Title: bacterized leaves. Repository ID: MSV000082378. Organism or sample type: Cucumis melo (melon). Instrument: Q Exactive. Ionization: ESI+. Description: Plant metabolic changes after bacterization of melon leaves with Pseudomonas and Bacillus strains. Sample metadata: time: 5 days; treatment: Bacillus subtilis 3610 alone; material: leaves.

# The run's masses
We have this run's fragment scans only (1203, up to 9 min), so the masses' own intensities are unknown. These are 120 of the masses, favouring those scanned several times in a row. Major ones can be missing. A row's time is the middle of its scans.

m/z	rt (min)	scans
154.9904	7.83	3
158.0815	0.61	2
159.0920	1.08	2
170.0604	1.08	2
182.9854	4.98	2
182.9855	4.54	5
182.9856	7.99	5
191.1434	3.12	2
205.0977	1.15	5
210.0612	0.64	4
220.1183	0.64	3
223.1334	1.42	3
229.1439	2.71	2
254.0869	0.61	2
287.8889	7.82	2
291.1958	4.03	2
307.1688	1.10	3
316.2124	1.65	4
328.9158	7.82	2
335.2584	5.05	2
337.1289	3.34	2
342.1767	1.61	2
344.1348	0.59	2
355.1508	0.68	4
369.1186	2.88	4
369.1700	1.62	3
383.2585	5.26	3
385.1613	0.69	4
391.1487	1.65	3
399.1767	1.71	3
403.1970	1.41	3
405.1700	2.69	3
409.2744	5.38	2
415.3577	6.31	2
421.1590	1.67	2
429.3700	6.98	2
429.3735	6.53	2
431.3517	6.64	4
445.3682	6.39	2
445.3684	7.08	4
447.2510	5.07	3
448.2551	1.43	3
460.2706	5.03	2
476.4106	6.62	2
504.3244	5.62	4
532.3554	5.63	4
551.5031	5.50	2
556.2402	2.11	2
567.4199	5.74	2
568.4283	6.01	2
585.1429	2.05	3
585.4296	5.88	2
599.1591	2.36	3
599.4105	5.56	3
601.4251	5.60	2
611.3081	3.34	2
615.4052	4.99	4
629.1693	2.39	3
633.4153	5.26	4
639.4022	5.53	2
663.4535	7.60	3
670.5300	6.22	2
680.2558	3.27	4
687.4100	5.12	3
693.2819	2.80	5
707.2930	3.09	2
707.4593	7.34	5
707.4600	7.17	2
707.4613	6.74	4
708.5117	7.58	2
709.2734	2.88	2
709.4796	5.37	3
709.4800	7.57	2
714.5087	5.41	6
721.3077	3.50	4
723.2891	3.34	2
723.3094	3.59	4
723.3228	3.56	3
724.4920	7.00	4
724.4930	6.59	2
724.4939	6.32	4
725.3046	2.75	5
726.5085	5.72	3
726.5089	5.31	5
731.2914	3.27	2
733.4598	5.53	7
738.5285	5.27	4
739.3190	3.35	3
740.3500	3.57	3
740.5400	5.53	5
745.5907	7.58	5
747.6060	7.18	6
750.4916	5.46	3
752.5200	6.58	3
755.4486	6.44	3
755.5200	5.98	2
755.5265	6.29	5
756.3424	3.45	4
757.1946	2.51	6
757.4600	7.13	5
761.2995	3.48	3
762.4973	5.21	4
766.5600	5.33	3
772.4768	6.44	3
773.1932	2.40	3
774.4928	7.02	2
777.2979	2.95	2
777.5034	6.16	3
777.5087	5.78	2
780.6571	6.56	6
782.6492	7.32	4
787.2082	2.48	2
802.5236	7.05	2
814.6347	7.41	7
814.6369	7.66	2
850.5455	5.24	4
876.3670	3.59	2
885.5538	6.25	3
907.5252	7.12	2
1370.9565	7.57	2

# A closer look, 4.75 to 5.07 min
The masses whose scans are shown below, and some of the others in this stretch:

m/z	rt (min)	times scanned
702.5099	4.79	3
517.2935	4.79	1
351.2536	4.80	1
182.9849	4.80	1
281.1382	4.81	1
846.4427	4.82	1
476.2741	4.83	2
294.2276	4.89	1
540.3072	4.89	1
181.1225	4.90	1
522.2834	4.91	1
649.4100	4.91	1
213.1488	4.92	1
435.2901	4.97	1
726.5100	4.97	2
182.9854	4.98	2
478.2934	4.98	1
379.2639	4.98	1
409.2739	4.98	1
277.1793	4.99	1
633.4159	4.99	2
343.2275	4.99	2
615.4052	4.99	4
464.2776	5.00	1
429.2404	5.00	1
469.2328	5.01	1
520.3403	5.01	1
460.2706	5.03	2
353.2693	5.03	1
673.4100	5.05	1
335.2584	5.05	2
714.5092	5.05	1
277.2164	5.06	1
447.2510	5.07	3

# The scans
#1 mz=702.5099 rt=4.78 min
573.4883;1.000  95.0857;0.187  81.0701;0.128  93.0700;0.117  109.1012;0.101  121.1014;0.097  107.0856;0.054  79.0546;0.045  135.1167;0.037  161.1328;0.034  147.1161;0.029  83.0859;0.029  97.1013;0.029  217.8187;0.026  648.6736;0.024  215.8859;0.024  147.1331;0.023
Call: Tentatively CCC=CCC=CCC=CCCCCCCCC(=O)OC(COC(=O)CCCCCCCCCCCCCCC)COP(=O)(O)OC or a related isomer (C38H69O8P, [M+NH4]+). Confidence 0.60. Likely class: Glycerophospholipids.
Fragment ions: m/z 573.4883 C37H65O4+; m/z 121.1014 C9H13+; m/z 109.1012 C8H13+; m/z 107.0856 C8H11+; m/z 95.0857 C7H11+; m/z 93.0700 C7H9+; m/z 81.0701 C6H9+; m/z 79.0546 C6H7+

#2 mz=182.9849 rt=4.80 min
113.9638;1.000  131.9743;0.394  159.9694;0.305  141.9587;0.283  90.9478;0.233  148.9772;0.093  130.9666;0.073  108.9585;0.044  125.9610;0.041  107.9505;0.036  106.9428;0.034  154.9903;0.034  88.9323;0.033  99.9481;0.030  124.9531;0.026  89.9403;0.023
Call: Reads as inorganic or metal-containing ion. Confidence 0.80.

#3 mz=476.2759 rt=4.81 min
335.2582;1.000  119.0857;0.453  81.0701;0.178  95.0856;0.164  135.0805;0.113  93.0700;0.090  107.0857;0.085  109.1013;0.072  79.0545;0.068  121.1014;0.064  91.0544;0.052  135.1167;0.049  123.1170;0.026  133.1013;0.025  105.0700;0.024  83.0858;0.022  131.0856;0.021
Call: lysophosphatidylethanolamine; LPE 18:3; C23H42NO7P; [M+H]+.
Fragment ions: m/z 335.2582 C21H35O3+; m/z 135.1167 C10H15+; m/z 135.0805 C9H11O+; m/z 121.1014 C9H13+; m/z 119.0857 C9H11+; m/z 109.1013 C8H13+; m/z 107.0857 C8H11+; m/z 95.0856 C7H11+; m/z 93.0700 C7H9+; m/z 91.0544 C7H7+; m/z 81.0701 C6H9+; m/z 79.0545 C6H7+

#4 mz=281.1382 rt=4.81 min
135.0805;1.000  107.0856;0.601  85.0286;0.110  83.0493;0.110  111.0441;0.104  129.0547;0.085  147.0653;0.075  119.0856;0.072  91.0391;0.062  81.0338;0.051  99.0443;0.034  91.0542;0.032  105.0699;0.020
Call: Ion formula C15H21O5+; adduct and structure open. Confidence 0.99.
Ranked candidates for C15H22O6 [M+H-H2O]+: Cc1ccc(C2OC(CO)C(O)C(C(O)CO)O2)cc1C (0.09); Cc1ccc(C2OCC(O)C(C(O)C(O)CO)O2)c(C)c1 (0.05); not listed (0.86)
Fragment ions: m/z 147.0653 C6H11O4+; m/z 135.0805 C9H11O+; m/z 129.0547 C6H9O3+; m/z 119.0856 C9H11+; m/z 111.0441 C6H7O2+; m/z 107.0856 C8H11+; m/z 91.0391 C3H7O3+; m/z 85.0286 C4H5O2+; m/z 83.0493 C5H7O+; m/z 81.0338 C5H5O+

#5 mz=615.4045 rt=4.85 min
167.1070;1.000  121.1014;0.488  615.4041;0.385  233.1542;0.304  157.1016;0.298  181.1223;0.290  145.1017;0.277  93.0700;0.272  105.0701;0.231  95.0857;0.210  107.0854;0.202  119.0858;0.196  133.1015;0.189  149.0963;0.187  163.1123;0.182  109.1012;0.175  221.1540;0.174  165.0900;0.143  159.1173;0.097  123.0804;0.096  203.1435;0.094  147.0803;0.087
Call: Tentative composition C40H55O5+. Confidence 0.68.
Fragment ions: m/z 615.4041 C40H55O5+ precursor; m/z 233.1542 C15H21O2+; m/z 221.1540 C14H21O2+; m/z 203.1435 C14H19O+; m/z 181.1223 C11H17O2+; m/z 167.1070 C10H15O2+; m/z 163.1123 C11H15O+; m/z 159.1173 C12H15+; m/z 157.1016 C12H13+; m/z 149.0963 C10H13O+; m/z 147.0803 C10H11O+; m/z 145.1017 C11H13+; m/z 133.1015 C10H13+; m/z 123.0804 C8H11O+; m/z 121.1014 C9H13+; m/z 119.0858 C9H11+; m/z 109.1012 C8H13+; m/z 107.0854 C8H11+; m/z 105.0701 C8H9+; m/z 95.0857 C7H11+; m/z 93.0700 C7H9+

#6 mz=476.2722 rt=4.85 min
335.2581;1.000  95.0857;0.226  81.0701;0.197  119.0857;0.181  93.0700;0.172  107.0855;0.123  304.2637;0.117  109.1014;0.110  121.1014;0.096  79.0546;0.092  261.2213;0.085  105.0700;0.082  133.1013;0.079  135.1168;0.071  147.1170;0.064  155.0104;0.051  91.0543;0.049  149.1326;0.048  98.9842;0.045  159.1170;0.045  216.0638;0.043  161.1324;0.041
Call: Low-mass fragments fit 147.1170 C11H15+, 135.1168 C10H15+, 133.1013 C10H13+, 121.1014 C9H13+, 119.0857 C9H11+, 109.1014 C8H13+, 107.0855 C8H11+, 105.0700 C8H9+, 95.0857 C7H11+, 93.0700 C7H9+, 81.0701 C6H9+, 79.0546 C6H7+. No formula scored well. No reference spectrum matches.

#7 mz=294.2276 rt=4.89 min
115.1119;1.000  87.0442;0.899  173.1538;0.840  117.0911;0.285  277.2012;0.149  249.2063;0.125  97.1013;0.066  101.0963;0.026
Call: C14H32NO5+; most likely C14H28O5 as [M+NH4]+. No structure assigned. Confidence 0.98.
Ranked candidates for C14H28O5 [M+NH4]+: 2-[2-(2-butoxypropoxy)propoxy]propyl formate, CCCCOC(C)COC(C)COC(C)COC=O (0.09); CCCCOCC(C)OCC(C)OCC(C)OC=O (in silico) (0.07); CCCCOCCCOCCCOCCCOC=O (in silico) (0.03); 2-[2-(2-butan-2-yloxypropoxy)propoxy]propyl formate, CCC(C)OC(C)COC(C)COC(C)COC=O (0.03); not listed (0.78)
Fragment ions: m/z 277.2012 C14H29O5+; m/z 249.2063 C13H29O4+; m/z 173.1538 C10H21O2+; m/z 117.0911 C6H13O2+; m/z 115.1119 C7H15O+; m/z 97.1013 C7H13+; m/z 87.0442 C4H7O2+

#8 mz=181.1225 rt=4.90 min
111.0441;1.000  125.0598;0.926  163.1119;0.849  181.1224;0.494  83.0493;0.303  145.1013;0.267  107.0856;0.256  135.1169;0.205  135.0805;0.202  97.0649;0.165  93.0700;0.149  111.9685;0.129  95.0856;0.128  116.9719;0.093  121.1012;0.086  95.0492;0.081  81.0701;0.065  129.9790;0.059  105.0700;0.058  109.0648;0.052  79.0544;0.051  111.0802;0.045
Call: Ion formula C11H17O2+; adduct and structure open. Confidence 1.00.
Fragment ions: m/z 181.1224 C11H17O2+ precursor; m/z 163.1119 C11H15O+; m/z 145.1013 C11H13+; m/z 135.1169 C10H15+; m/z 135.0805 C9H11O+; m/z 125.0598 C7H9O2+; m/z 121.1012 C9H13+; m/z 111.0802 C7H11O+; m/z 111.0441 C6H7O2+; m/z 109.0648 C7H9O+; m/z 107.0856 C8H11+; m/z 105.0700 C8H9+; m/z 97.0649 C6H9O+; m/z 95.0856 C7H11+; m/z 95.0492 C6H7O+; m/z 93.0700 C7H9+; m/z 83.0493 C5H7O+; m/z 81.0701 C6H9+; m/z 79.0544 C6H7+

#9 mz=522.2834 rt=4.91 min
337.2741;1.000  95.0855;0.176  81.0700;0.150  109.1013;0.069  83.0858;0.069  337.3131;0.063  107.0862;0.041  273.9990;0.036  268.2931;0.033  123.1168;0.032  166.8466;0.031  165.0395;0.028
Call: Ion formula C24H45NO9P+; adduct and structure open. Confidence 1.00. Likely class: Glycerophospholipids.
Fragment ions: m/z 337.2741 C21H37O3+; m/z 109.1013 C8H13+; m/z 107.0862 C8H11+; m/z 95.0855 C7H11+; m/z 83.0858 C6H11+; m/z 81.0700 C6H9+

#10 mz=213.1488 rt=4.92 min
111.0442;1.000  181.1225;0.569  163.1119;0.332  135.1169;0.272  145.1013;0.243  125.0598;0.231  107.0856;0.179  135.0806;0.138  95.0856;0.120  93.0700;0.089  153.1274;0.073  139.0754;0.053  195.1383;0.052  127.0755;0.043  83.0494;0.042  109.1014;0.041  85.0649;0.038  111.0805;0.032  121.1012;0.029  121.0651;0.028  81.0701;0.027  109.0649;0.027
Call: Ion formula C12H21O3+; adduct and structure open. Confidence 1.00.
Fragment ions: m/z 195.1383 C12H19O2+; m/z 181.1225 C11H17O2+; m/z 163.1119 C11H15O+; m/z 153.1274 C10H17O+; m/z 145.1013 C11H13+; m/z 139.0754 C8H11O2+; m/z 135.1169 C10H15+; m/z 135.0806 C9H11O+; m/z 127.0755 C7H11O2+; m/z 125.0598 C7H9O2+; m/z 111.0442 C6H7O2+; m/z 109.1014 C8H13+; m/z 107.0856 C8H11+; m/z 95.0856 C7H11+; m/z 93.0700 C7H9+; m/z 83.0494 C5H7O+

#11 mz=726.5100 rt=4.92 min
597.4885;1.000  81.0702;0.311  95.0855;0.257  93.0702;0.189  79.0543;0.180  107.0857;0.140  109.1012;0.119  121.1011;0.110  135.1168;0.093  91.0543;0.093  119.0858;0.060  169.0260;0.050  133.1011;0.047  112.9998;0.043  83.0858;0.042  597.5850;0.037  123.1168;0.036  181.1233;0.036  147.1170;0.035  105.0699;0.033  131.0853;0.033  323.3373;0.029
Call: Tentatively CCC=CCC=CCC=CCCCCCCCC(=O)OC(COC(=O)CCCCCCCC=CCC=CCCCCC)COP(=O)(O)OC or a related isomer (C40H69O8P, [M+NH4]+). Confidence 0.65. Likely class: Glycerophospholipids.
Fragment ions: m/z 169.0260 C4H10O5P+; m/z 135.1168 C10H15+; m/z 133.1011 C10H13+; m/z 121.1011 C9H13+; m/z 119.0858 C9H11+; m/z 112.9998 CH6O4P+; m/z 109.1012 C8H13+; m/z 107.0857 C8H11+; m/z 95.0855 C7H11+; m/z 93.0702 C7H9+; m/z 91.0543 C7H7+; m/z 83.0858 C6H11+; m/z 81.0702 C6H9+; m/z 79.0543 C6H7+

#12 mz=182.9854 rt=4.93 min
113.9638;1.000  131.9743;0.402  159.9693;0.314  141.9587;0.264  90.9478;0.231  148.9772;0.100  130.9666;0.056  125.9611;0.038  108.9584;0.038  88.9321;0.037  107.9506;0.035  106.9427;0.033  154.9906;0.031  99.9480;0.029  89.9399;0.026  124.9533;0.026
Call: Probably not a sample metabolite as such: iron adduct ion, FeC5H7N2O2+. Confidence 0.91.

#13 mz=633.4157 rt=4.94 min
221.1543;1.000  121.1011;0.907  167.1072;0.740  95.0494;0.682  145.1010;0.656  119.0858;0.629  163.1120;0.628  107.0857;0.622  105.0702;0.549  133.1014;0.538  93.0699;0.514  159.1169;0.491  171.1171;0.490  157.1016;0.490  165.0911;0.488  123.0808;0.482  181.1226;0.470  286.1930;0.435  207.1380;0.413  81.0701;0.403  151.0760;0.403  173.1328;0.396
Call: Tentative composition C40H57O6+. Confidence 0.64.
Fragment ions: m/z 286.1930 C19H26O2+•; m/z 221.1543 C14H21O2+; m/z 207.1380 C13H19O2+; m/z 181.1226 C11H17O2+; m/z 173.1328 C13H17+; m/z 171.1171 C13H15+; m/z 167.1072 C10H15O2+; m/z 165.0911 C10H13O2+; m/z 163.1120 C11H15O+; m/z 159.1169 C12H15+; m/z 157.1016 C12H13+; m/z 151.0760 C9H11O2+; m/z 145.1010 C11H13+; m/z 133.1014 C10H13+; m/z 123.0808 C8H11O+; m/z 121.1011 C9H13+; m/z 119.0858 C9H11+; m/z 107.0857 C8H11+; m/z 105.0702 C8H9+; m/z 95.0494 C6H7O+; m/z 93.0699 C7H9+; m/z 81.0701 C6H9+

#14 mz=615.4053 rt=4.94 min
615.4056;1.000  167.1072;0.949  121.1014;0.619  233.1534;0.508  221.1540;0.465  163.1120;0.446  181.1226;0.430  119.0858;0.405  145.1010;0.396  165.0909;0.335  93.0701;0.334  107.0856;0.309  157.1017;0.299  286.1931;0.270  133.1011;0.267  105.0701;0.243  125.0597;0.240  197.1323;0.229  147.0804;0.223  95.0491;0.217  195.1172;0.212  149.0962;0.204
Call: Tentative composition C40H55O5+. Confidence 0.68.
Fragment ions: m/z 615.4056 C40H55O5+ precursor; m/z 286.1931 C19H26O2+•; m/z 233.1534 C15H21O2+; m/z 221.1540 C14H21O2+; m/z 197.1323 C15H17+; m/z 195.1172 C15H15+; m/z 181.1226 C11H17O2+; m/z 167.1072 C10H15O2+; m/z 165.0909 C10H13O2+; m/z 163.1120 C11H15O+; m/z 157.1017 C12H13+; m/z 149.0962 C10H13O+; m/z 147.0804 C10H11O+; m/z 145.1010 C11H13+; m/z 133.1011 C10H13+; m/z 125.0597 C7H9O2+; m/z 121.1014 C9H13+; m/z 119.0858 C9H11+; m/z 107.0856 C8H11+; m/z 105.0701 C8H9+; m/z 95.0491 C6H7O+; m/z 93.0701 C7H9+

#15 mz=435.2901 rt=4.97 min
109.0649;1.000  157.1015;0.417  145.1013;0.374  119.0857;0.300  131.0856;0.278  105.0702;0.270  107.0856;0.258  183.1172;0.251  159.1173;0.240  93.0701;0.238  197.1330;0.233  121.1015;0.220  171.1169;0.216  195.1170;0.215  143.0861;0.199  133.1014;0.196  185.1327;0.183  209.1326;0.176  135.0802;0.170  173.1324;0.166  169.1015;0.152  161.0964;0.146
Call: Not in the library, but it fragments like Drospirenone (CC12CCC(=O)C=C1C1CC1C1C2CCC2(C)C1C1CC1C21CCC(=O)O1) offset by +68.0626 = +C5H8. That gives C29H38O3 ([M+H]+). The formula is firmer than the structure.
Fragment ions: m/z 209.1326 C16H17+; m/z 197.1330 C15H17+; m/z 195.1170 C15H15+; m/z 185.1327 C14H17+; m/z 173.1324 C13H17+; m/z 171.1169 C13H15+; m/z 169.1015 C13H13+; m/z 161.0964 C11H13O+; m/z 159.1173 C12H15+; m/z 157.1015 C12H13+; m/z 145.1013 C11H13+; m/z 143.0861 C11H11+; m/z 135.0802 C9H11O+; m/z 133.1014 C10H13+; m/z 131.0856 C10H11+; m/z 121.1015 C9H13+; m/z 119.0857 C9H11+; m/z 109.0649 C7H9O+; m/z 107.0856 C8H11+; m/z 105.0702 C8H9+

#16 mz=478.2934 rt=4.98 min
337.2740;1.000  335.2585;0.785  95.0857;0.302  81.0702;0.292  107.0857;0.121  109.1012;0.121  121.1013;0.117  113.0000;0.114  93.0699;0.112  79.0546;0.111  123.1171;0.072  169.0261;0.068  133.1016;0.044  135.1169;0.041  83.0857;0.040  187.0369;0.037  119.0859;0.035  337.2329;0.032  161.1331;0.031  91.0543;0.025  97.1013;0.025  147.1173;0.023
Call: Ion formula C23H45NO7P+; adduct and structure open. Confidence 0.99. Likely class: Glycerophospholipids.
Fragment ions: m/z 337.2740 C21H37O3+; m/z 335.2585 C21H35O3+; m/z 169.0261 C4H10O5P+; m/z 135.1169 C10H15+; m/z 133.1016 C10H13+; m/z 123.1171 C9H15+; m/z 121.1013 C9H13+; m/z 113.0000 CH6O4P+; m/z 109.1012 C8H13+; m/z 107.0857 C8H11+; m/z 95.0857 C7H11+; m/z 93.0699 C7H9+; m/z 83.0857 C6H11+; m/z 81.0702 C6H9+; m/z 79.0546 C6H7+

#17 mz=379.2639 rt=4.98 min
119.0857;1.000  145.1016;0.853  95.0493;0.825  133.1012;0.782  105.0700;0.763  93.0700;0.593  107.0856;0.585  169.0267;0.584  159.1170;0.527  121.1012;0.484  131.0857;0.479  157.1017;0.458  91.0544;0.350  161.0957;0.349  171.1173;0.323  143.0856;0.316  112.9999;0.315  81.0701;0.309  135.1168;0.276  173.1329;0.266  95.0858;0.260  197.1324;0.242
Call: Ion formula C26H35O2+; adduct and structure open. Confidence 0.93.
Fragment ions: m/z 197.1324 C15H17+; m/z 173.1329 C13H17+; m/z 171.1173 C13H15+; m/z 161.0957 C11H13O+; m/z 159.1170 C12H15+; m/z 157.1017 C12H13+; m/z 145.1016 C11H13+; m/z 143.0856 C11H11+; m/z 135.1168 C10H15+; m/z 133.1012 C10H13+; m/z 131.0857 C10H11+; m/z 121.1012 C9H13+; m/z 119.0857 C9H11+; m/z 107.0856 C8H11+; m/z 105.0700 C8H9+; m/z 95.0858 C7H11+; m/z 95.0493 C6H7O+; m/z 93.0700 C7H9+; m/z 91.0544 C7H7+; m/z 81.0701 C6H9+

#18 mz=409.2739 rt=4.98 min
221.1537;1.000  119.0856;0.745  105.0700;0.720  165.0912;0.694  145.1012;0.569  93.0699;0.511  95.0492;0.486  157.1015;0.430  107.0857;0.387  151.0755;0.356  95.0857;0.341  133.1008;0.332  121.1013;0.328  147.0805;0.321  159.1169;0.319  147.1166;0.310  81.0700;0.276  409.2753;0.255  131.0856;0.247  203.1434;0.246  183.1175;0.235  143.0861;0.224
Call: C27H37O3+; most likely C27H36O3 as [M+H]+. No structure assigned. Confidence 0.82. Likely class: Prenol lipids.
Ranked candidates for C27H36O3 [M+H]+: Apo-10'-violaxanthal, CC(C=CC=O)=CC=CC=C(C)C=CC=C(C)C=CC12OC1(C)CC(O)CC2(C)C (0.23); CC(C=CC=O)=CC=CC=C(C)C=CC=C(C)C1C=C2C(C)(C)CC(O)CC2(C)O1 (in silico) (0.05); CC(=O)CCCC(C)(C)C(=O)C=CC(C)=CC=CC(C)=CC=CC=C(C)C=CC=O (0.03); not listed (0.69)
Fragment ions: m/z 409.2753 C27H37O3+ precursor; m/z 221.1537 C14H21O2+; m/z 203.1434 C14H19O+; m/z 183.1175 C14H15+; m/z 165.0912 C10H13O2+; m/z 159.1169 C12H15+; m/z 157.1015 C12H13+; m/z 151.0755 C9H11O2+; m/z 147.1166 C11H15+; m/z 147.0805 C10H11O+; m/z 145.1012 C11H13+; m/z 143.0861 C11H11+; m/z 133.1008 C10H13+; m/z 131.0856 C10H11+; m/z 121.1013 C9H13+; m/z 119.0856 C9H11+; m/z 107.0857 C8H11+; m/z 105.0700 C8H9+; m/z 95.0857 C7H11+; m/z 95.0492 C6H7O+; m/z 93.0699 C7H9+; m/z 81.0700 C6H9+

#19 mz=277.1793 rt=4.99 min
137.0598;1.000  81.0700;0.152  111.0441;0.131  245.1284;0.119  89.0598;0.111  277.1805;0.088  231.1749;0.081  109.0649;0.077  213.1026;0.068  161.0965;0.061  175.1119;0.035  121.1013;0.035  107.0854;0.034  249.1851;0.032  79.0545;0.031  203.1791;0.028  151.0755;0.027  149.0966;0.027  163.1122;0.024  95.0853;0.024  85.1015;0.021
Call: Ion formula C17H25O3+; adduct and structure open. Confidence 1.00.
Fragment ions: m/z 277.1805 C17H25O3+ precursor; m/z 231.1749 C16H23O+; m/z 161.0965 C11H13O+; m/z 137.0598 C8H9O2+; m/z 111.0441 C6H7O2+; m/z 109.0649 C7H9O+; m/z 81.0700 C6H9+

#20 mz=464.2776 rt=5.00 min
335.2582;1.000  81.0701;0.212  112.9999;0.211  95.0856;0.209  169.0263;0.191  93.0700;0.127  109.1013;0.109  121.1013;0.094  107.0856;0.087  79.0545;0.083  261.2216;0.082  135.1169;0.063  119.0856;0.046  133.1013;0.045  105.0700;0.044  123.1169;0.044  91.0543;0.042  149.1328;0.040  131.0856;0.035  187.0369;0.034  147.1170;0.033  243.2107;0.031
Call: Ion formula C22H43NO7P+; adduct and structure open. Confidence 1.00. Likely class: Glycerophospholipids.
Fragment ions: m/z 335.2582 C21H35O3+; m/z 261.2216 C18H29O+; m/z 169.0263 C4H10O5P+; m/z 135.1169 C10H15+; m/z 133.1013 C10H13+; m/z 123.1169 C9H15+; m/z 121.1013 C9H13+; m/z 119.0856 C9H11+; m/z 112.9999 CH6O4P+; m/z 109.1013 C8H13+; m/z 107.0856 C8H11+; m/z 105.0700 C8H9+; m/z 95.0856 C7H11+; m/z 93.0700 C7H9+; m/z 91.0543 C7H7+; m/z 81.0701 C6H9+; m/z 79.0545 C6H7+

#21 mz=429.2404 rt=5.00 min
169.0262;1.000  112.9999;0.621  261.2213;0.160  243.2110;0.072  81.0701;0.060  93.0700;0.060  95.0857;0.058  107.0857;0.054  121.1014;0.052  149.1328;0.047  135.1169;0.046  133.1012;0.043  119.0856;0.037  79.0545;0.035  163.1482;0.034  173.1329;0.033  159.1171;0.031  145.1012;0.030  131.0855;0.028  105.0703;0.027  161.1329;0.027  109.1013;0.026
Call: Ion formula C22H38O6P+; adduct and structure open. This ion alone may not settle the call. Confidence 0.95.
Fragment ions: m/z 261.2213 C18H29O+; m/z 243.2110 C18H27+; m/z 169.0262 C4H10O5P+; m/z 149.1328 C11H17+; m/z 135.1169 C10H15+; m/z 133.1012 C10H13+; m/z 121.1014 C9H13+; m/z 112.9999 CH6O4P+; m/z 107.0857 C8H11+; m/z 95.0857 C7H11+; m/z 93.0700 C7H9+; m/z 81.0701 C6H9+

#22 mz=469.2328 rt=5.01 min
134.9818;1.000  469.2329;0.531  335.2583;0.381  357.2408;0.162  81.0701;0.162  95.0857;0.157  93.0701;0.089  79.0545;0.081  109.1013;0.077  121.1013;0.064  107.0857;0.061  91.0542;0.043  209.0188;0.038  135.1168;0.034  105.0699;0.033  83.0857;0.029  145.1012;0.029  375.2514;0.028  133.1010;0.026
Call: C22H39NaO7P+; most likely C22H39O7P as [M+Na]+. No structure assigned. Confidence 0.98.
Fragment ions: m/z 469.2329 C22H39NaO7P+ precursor; m/z 335.2583 C21H35O3+; m/z 134.9818 CH5NaO4P+; m/z 121.1013 C9H13+; m/z 109.1013 C8H13+; m/z 107.0857 C8H11+; m/z 95.0857 C7H11+; m/z 93.0701 C7H9+; m/z 91.0542 C7H7+; m/z 81.0701 C6H9+; m/z 79.0545 C6H7+

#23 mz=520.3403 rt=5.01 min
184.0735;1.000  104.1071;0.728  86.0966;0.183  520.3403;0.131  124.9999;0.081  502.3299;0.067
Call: Level 3: LPC 18:2 | C26H50NO7P | [M+H]+.
Fragment ions: m/z 520.3403 C26H51NO7P+ precursor; m/z 502.3299 C26H49NO6P+; m/z 184.0735 C5H15NO4P+; m/z 124.9999 C2H6O4P+; m/z 104.1071 C5H14NO+; m/z 86.0966 C5H12N+

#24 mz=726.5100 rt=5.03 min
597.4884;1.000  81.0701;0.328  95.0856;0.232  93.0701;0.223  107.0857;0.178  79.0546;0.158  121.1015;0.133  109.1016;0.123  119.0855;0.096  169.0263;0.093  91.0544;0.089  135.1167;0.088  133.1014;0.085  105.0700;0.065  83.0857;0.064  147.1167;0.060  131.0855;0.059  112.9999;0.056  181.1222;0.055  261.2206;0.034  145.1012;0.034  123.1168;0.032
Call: Tentatively CCC=CCC=CCC=CCCCCCCCC(=O)OC(COC(=O)CCCCCCCC=CCC=CCCCCC)COP(=O)(O)OC or a related isomer (C40H69O8P, [M+NH4]+). Confidence 0.66. Likely class: Glycerophospholipids.
Fragment ions: m/z 181.1222 C11H17O2+; m/z 169.0263 C4H10O5P+; m/z 147.1167 C11H15+; m/z 135.1167 C10H15+; m/z 133.1014 C10H13+; m/z 131.0855 C10H11+; m/z 121.1015 C9H13+; m/z 119.0855 C9H11+; m/z 112.9999 CH6O4P+; m/z 109.1016 C8H13+; m/z 107.0857 C8H11+; m/z 105.0700 C8H9+; m/z 95.0856 C7H11+; m/z 93.0701 C7H9+; m/z 91.0544 C7H7+; m/z 83.0857 C6H11+; m/z 81.0701 C6H9+; m/z 79.0546 C6H7+

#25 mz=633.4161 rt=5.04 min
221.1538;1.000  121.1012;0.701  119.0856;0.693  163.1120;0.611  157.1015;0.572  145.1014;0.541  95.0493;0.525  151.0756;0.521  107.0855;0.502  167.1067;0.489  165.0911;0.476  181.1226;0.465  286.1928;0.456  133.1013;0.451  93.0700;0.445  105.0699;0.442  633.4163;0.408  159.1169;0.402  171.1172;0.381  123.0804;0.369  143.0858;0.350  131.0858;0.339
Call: Tentative composition C40H57O6+. Confidence 0.64.
Fragment ions: m/z 633.4163 C40H57O6+ precursor; m/z 286.1928 C19H26O2+•; m/z 221.1538 C14H21O2+; m/z 181.1226 C11H17O2+; m/z 171.1172 C13H15+; m/z 167.1067 C10H15O2+; m/z 165.0911 C10H13O2+; m/z 163.1120 C11H15O+; m/z 159.1169 C12H15+; m/z 157.1015 C12H13+; m/z 151.0756 C9H11O2+; m/z 145.1014 C11H13+; m/z 143.0858 C11H11+; m/z 133.1013 C10H13+; m/z 131.0858 C10H11+; m/z 123.0804 C8H11O+; m/z 121.1012 C9H13+; m/z 119.0856 C9H11+; m/z 107.0855 C8H11+; m/z 105.0699 C8H9+; m/z 95.0493 C6H7O+; m/z 93.0700 C7H9+

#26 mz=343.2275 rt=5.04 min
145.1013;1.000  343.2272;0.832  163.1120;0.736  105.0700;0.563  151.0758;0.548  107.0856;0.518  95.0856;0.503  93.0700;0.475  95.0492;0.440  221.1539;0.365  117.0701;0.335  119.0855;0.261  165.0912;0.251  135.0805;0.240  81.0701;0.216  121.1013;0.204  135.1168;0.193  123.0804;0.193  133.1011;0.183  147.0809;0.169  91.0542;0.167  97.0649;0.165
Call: Ion formula C22H31O3+; adduct and structure open. Confidence 1.00.
Fragment ions: m/z 343.2272 C22H31O3+ precursor; m/z 221.1539 C14H21O2+; m/z 165.0912 C10H13O2+; m/z 163.1120 C11H15O+; m/z 151.0758 C9H11O2+; m/z 147.0809 C10H11O+; m/z 145.1013 C11H13+; m/z 135.1168 C10H15+; m/z 135.0805 C9H11O+; m/z 133.1011 C10H13+; m/z 123.0804 C8H11O+; m/z 121.1013 C9H13+; m/z 119.0855 C9H11+; m/z 117.0701 C9H9+; m/z 107.0856 C8H11+; m/z 105.0700 C8H9+; m/z 97.0649 C6H9O+; m/z 95.0856 C7H11+; m/z 95.0492 C6H7O+; m/z 93.0700 C7H9+; m/z 91.0542 C7H7+; m/z 81.0701 C6H9+

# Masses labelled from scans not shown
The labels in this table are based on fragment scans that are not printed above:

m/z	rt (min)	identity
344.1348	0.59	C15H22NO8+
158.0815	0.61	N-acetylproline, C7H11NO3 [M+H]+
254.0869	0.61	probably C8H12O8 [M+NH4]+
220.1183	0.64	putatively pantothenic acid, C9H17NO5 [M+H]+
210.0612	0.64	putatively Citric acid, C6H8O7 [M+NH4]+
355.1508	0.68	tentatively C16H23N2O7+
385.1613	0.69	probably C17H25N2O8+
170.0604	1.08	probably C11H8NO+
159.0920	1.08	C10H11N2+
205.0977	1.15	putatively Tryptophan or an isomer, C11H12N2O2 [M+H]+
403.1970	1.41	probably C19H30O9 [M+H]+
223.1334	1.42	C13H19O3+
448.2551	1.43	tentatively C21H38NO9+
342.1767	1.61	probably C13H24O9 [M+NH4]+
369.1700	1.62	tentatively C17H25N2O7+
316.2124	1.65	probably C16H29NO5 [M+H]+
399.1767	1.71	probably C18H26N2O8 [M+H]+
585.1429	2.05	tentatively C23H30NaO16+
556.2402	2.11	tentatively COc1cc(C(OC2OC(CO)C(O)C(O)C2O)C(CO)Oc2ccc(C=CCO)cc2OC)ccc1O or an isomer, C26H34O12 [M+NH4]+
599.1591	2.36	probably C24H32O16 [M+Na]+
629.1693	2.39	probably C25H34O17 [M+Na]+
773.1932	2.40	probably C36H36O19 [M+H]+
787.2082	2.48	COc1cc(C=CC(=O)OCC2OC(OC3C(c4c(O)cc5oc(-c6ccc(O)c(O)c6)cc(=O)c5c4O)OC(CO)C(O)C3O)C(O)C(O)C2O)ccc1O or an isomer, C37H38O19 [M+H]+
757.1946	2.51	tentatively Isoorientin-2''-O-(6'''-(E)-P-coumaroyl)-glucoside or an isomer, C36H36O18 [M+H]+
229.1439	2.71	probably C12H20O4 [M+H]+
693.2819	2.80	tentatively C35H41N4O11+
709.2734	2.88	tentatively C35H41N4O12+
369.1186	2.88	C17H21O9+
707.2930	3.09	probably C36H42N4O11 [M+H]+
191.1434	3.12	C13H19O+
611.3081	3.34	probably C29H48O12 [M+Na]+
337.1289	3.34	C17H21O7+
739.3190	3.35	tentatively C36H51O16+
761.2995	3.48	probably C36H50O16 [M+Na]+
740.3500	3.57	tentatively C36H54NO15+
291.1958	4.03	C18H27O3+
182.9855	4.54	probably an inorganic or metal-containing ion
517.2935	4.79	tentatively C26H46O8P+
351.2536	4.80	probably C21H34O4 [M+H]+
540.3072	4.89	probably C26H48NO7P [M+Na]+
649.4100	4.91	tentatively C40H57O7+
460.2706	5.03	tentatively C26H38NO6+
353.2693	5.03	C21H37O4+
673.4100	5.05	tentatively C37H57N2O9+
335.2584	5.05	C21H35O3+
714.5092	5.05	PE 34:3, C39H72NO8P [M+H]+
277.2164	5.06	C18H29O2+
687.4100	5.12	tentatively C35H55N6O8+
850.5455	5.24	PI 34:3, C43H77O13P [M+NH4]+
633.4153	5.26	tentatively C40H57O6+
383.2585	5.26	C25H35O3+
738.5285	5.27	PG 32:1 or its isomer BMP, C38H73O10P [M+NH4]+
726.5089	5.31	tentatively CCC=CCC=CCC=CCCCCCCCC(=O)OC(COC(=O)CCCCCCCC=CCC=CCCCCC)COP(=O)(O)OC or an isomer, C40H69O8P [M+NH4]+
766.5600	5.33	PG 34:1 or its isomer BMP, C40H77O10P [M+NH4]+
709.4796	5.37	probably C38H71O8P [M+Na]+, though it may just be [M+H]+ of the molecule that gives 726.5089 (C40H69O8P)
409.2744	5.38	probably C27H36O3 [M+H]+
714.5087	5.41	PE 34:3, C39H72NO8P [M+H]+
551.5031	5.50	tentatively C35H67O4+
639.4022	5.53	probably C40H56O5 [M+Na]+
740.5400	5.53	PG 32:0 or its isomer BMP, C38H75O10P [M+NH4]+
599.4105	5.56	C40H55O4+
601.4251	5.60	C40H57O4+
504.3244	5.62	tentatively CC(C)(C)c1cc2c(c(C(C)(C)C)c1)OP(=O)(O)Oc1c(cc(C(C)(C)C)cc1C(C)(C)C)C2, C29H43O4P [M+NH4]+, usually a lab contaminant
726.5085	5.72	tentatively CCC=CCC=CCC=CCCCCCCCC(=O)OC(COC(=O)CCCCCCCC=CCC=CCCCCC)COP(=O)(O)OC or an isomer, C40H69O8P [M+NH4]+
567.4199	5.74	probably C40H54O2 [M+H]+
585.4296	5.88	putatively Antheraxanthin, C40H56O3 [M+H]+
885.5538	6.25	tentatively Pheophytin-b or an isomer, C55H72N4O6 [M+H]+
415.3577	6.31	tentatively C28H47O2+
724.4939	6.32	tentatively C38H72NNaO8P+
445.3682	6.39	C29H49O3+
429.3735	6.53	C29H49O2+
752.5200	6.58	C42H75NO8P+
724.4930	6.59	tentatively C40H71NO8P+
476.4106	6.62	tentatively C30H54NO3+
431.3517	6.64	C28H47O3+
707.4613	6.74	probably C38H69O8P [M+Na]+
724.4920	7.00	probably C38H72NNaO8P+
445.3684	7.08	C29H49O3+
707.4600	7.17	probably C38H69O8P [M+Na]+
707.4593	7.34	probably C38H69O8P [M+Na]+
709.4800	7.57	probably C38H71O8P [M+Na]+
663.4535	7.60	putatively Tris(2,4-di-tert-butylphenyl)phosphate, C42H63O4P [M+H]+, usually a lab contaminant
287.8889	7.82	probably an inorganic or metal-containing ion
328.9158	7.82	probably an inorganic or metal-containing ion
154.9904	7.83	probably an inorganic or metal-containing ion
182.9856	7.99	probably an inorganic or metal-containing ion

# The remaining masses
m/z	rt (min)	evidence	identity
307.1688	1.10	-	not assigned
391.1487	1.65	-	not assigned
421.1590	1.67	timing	probably [M+Na]+ of the molecule that gives 399.1767 (C18H26N2O8)
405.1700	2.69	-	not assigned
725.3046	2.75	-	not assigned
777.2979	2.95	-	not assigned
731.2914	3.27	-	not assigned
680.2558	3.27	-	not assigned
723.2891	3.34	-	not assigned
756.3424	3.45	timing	probably [M+NH4]+ of the molecule that gives 761.2995 (C36H50O16)
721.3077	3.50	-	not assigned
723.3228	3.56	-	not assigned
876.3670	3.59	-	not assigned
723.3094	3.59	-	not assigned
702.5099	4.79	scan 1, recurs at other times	tentatively CCC=CCC=CCC=CCCCCCCCC(=O)OC(COC(=O)CCCCCCCCCCCCCCC)COP(=O)(O)OC or an isomer, C38H69O8P [M+NH4]+ (perhaps background, or a peak's tail)
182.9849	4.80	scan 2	probably an inorganic or metal-containing ion
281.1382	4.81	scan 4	C15H21O5+
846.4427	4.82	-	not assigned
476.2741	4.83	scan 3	LPE 18:3, C23H42NO7P [M+H]+
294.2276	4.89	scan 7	probably C14H28O5 [M+NH4]+
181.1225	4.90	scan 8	C11H17O2+
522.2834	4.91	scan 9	C24H45NO9P+
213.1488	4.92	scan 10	C12H21O3+
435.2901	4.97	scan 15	probably C29H38O3 [M+H]+
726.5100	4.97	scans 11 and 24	tentatively CCC=CCC=CCC=CCCCCCCCC(=O)OC(COC(=O)CCCCCCCC=CCC=CCCCCC)COP(=O)(O)OC or an isomer, C40H69O8P [M+NH4]+
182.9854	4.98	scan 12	probably an iron adduct ion
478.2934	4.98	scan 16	C23H45NO7P+
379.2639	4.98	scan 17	C26H35O2+
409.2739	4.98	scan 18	probably C27H36O3 [M+H]+
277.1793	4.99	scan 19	C17H25O3+
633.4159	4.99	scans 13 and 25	tentatively C40H57O6+
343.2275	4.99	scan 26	C22H31O3+
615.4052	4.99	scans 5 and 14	tentatively C40H55O5+
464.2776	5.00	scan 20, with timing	probably [M+NH4]+ of the molecule that gives 469.2328 (C22H39O7P)
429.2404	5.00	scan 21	probably C22H38O6P+
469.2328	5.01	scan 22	probably C22H39O7P [M+Na]+
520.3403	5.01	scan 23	LPC 18:2, C26H50NO7P [M+H]+
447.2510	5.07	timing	probably [M+H]+ of the molecule that gives 469.2328 (C22H39O7P)
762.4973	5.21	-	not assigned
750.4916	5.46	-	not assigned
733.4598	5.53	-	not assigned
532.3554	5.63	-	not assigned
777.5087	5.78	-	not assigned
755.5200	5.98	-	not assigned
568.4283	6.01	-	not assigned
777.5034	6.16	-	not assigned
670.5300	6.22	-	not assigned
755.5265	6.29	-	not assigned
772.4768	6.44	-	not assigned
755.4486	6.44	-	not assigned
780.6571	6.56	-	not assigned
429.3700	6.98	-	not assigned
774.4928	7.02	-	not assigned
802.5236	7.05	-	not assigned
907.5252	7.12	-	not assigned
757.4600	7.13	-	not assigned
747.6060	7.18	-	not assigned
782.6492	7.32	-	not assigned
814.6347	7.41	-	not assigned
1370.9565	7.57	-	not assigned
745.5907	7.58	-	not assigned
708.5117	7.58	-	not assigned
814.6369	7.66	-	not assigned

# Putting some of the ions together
- At 1.71 min, 2 masses probably come from one molecule, C18H26N2O8: 399.1767 [M+H]+ and 421.1590 [M+Na]+.
- At 3.48 min, 2 masses probably come from one molecule, C36H50O16: 761.2995 [M+Na]+ and 756.3424 [M+NH4]+.
- At 5.01 min, 3 masses probably come from one molecule, C22H39O7P: 469.2328 [M+Na]+, 447.2510 [M+H]+ and 464.2776 [M+NH4]+.